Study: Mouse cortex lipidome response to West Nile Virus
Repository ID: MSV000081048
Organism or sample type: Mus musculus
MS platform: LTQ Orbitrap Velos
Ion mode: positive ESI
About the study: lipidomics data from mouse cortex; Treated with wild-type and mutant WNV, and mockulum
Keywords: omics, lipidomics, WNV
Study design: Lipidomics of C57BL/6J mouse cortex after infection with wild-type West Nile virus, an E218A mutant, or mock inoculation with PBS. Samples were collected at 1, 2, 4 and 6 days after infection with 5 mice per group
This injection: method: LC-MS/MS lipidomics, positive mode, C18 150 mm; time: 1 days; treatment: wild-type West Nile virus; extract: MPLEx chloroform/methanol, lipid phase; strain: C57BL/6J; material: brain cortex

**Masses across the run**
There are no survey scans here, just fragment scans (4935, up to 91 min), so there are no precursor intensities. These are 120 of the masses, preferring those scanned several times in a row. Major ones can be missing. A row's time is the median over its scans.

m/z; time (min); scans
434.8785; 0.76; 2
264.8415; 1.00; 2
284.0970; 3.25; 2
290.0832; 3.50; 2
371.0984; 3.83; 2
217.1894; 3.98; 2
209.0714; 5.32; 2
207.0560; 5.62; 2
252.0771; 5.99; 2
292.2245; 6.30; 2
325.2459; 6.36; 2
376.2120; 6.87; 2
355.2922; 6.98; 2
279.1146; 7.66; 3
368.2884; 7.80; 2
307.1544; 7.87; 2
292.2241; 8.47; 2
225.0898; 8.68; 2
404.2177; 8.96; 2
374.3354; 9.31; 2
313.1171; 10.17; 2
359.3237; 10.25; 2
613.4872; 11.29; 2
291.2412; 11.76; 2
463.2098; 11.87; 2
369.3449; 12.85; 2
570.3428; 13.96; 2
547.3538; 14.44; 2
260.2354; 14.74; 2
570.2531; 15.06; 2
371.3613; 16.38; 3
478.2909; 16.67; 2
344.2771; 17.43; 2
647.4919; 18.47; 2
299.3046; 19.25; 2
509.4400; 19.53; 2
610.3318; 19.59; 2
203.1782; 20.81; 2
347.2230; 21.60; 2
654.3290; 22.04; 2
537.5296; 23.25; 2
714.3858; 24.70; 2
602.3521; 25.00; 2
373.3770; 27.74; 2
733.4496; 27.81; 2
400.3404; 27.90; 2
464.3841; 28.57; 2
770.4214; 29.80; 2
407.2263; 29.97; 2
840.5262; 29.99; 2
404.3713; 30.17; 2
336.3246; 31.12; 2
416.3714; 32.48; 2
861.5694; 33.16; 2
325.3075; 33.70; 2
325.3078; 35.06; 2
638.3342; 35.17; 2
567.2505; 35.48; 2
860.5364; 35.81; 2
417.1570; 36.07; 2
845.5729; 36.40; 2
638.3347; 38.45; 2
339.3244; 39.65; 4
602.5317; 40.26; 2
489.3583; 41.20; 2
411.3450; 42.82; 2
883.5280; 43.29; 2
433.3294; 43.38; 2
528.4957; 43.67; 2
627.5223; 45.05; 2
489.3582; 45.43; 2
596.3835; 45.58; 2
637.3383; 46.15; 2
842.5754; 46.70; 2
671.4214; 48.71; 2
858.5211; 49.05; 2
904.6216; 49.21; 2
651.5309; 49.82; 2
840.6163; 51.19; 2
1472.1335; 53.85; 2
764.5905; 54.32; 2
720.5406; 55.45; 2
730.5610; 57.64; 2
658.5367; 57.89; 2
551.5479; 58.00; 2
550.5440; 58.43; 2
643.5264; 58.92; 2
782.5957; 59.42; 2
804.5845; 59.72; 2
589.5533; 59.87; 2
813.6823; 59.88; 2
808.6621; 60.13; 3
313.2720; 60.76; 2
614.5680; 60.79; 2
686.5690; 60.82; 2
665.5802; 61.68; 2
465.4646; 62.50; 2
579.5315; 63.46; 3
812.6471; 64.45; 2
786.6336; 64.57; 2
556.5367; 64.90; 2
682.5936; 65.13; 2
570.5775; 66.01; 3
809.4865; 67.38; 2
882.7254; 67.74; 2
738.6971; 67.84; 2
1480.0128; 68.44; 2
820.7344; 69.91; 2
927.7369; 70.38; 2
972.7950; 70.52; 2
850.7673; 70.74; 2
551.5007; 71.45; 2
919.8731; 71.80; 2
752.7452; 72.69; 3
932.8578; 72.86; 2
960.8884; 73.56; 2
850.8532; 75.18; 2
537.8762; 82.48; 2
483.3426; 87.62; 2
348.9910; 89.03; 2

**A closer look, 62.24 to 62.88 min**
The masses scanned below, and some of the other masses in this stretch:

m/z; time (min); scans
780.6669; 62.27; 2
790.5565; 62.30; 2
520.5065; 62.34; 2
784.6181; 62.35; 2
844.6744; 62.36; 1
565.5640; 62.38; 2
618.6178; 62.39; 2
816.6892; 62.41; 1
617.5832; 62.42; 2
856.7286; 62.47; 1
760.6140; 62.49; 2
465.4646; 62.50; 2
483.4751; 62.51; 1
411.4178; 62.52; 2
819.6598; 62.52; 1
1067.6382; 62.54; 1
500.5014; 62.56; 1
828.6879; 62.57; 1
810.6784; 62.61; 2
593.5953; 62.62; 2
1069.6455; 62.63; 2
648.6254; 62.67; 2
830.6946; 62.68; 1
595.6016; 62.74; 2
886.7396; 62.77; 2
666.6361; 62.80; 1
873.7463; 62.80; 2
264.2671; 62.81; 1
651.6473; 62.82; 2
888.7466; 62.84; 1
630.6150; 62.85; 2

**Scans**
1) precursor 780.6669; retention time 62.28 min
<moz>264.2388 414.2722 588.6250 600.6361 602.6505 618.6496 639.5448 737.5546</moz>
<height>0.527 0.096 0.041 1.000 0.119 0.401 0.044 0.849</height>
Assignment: The ion is C47H90NO7+. A better scan would help confirm this.

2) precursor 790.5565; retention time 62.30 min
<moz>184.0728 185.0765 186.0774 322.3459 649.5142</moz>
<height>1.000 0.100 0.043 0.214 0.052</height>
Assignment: C42H81NO10P+; most likely C42H80NO10P as [M+H]+. No structure assigned. Confidence 0.83. Class: Glycerophospholipids. A better scan would help confirm this.
Peak formulas, by exact mass: 649.5142: C36H74O7P+ | 322.3459: C22H44N+ | 184.0728: C5H15NO4P+

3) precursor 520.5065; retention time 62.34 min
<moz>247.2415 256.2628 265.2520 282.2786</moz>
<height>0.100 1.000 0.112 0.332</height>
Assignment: [M+H]+ of C34H65NO2; a weak lead is N-hexadecanoyloctadec-9-enamide, CCCCCCCCC=CCCCCCCCC(=O)NC(=O)CCCCCCCCCCCCCCC or something close to it. Confidence 0.61. Class: Fatty Acyls.
Peak formulas, by exact mass: 282.2786: C18H36NO+ | 265.2520: C18H33O+ | 256.2628: C16H34NO+ | 247.2415: C18H31+

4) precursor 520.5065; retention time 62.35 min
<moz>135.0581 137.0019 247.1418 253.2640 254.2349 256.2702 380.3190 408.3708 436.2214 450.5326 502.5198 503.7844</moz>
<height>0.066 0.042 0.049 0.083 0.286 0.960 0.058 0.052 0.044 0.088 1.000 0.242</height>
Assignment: The ion is C34H66NO2+. A better scan would help confirm this. Some main peaks are unassigned, so the spectrum may be mixed.

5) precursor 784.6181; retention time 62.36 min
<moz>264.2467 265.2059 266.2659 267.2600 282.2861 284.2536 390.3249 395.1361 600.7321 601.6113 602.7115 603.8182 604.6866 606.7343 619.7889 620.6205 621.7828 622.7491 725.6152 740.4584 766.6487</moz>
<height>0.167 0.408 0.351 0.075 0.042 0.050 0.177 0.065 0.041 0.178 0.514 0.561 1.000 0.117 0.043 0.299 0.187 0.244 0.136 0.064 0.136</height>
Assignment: Best ion formula, uncertain: C45H87NO7P+. Some main peaks are unassigned, so the spectrum may be mixed.

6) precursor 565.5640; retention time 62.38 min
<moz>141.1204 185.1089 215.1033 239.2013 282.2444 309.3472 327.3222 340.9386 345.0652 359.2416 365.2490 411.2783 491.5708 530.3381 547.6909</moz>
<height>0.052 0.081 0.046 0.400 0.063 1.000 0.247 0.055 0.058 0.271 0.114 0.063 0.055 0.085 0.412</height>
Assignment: The ion is C36H73N2O2+. A better scan would help confirm this.

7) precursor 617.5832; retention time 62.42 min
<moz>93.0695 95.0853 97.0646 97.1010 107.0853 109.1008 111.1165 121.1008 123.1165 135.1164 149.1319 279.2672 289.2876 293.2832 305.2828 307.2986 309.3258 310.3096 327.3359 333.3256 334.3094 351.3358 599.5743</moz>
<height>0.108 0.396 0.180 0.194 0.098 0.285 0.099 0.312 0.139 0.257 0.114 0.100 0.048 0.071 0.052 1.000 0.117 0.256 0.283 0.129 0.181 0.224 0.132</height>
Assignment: Losses from the precursor: H2O to 599.5743. Formula candidates: C41H77O3+, score 0.89. The first would be C41H76O3 as [M+H]+. If C41H77O3+: peaks explained: 599.5743 C41H75O2+, 307.2986 C21H39O+, 305.2828 C21H37O+, 293.2832 C20H37O+, 289.2876 C21H37+, 279.2672 C19H35O+, 149.1319 C11H17+, 135.1164 C10H15+, 123.1165 C9H15+, 121.1008 C9H13+, 111.1165 C8H15+, 109.1008 C8H13+, 107.0853 C8H11+, 97.1010 C7H13+, 97.0646 C6H9O+, 95.0853 C7H11+, 93.0695 C7H9+. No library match.

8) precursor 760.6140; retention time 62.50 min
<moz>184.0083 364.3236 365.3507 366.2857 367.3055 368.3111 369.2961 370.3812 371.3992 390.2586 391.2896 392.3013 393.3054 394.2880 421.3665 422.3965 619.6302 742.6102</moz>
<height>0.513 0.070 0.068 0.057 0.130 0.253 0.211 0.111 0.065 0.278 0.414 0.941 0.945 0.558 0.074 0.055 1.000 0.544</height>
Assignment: Best ion formula, uncertain: C43H87NO7P+. A better scan would help confirm this.

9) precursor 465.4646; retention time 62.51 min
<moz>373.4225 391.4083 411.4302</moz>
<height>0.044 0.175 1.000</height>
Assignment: Best ion formula, uncertain: C31H61O2+. This ion alone may not settle the call.

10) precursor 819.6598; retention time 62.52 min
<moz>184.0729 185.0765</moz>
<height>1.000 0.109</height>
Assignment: C45H92N2O8P+; most likely C45H88NO8P as [M+NH4]+. No structure assigned. Confidence 0.74.
Peak formulas, by exact mass: 184.0729: C5H15NO4P+

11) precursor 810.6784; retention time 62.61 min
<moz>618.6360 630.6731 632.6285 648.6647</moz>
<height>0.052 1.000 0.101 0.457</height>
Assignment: Best ion formula, uncertain: C48H92NO8+. A better scan would help confirm this.

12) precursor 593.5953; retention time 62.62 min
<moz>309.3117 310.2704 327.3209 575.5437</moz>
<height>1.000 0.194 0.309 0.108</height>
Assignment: Best ion formula, uncertain: C38H77N2O2+. A better scan would help confirm this. Some main peaks are unassigned, so the spectrum may be mixed.

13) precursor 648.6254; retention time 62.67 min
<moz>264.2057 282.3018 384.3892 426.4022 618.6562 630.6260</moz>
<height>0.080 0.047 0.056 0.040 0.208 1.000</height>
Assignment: Best ion formula, uncertain: C42H82NO3+. A better scan would help confirm this. Some main peaks are unassigned, so the spectrum may be mixed.

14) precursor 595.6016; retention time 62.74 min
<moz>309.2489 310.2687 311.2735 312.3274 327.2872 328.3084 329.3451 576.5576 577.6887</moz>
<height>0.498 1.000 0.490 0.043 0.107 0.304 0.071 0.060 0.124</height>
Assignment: Best ion formula, uncertain: C38H77N2O2+. The selected precursor is its M+2 isotope peak.

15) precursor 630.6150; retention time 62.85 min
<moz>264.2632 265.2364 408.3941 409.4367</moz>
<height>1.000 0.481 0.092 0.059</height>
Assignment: Best ion formula, uncertain: C42H80NO2+.

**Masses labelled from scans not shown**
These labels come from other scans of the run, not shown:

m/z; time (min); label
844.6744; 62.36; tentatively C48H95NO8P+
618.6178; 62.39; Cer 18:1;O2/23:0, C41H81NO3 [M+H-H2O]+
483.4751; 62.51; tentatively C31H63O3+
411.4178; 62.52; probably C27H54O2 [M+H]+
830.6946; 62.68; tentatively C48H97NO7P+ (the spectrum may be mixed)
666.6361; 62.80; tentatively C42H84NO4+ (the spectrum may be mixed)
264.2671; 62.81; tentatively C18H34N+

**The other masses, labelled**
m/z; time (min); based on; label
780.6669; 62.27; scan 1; probably C47H90NO7+
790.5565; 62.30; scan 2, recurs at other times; probably C42H80NO10P [M+H]+ (perhaps background, or a peak's tail)
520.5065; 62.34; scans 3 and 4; tentatively N-hexadecanoyloctadec-9-enamide or an isomer, C34H65NO2 [M+H]+, usually a lab contaminant
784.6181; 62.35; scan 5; tentatively C45H87NO7P+ (the spectrum may be mixed)
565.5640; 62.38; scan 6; probably C36H73N2O2+
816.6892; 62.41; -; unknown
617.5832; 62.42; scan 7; unknown
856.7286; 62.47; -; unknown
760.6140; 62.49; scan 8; tentatively C43H87NO7P+
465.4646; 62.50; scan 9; tentatively C31H61O2+
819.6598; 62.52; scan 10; probably C45H88NO8P [M+NH4]+
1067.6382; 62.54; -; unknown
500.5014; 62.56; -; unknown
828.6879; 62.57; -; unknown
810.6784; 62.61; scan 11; tentatively C48H92NO8+
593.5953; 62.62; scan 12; tentatively C38H77N2O2+ (the spectrum may be mixed)
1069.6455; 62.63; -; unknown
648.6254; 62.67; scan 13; tentatively C42H82NO3+ (the spectrum may be mixed)
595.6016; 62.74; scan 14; perhaps an isotope peak of C38H77N2O2+
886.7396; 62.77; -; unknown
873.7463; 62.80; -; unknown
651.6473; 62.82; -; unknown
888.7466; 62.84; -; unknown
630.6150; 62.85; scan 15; tentatively C42H80NO2+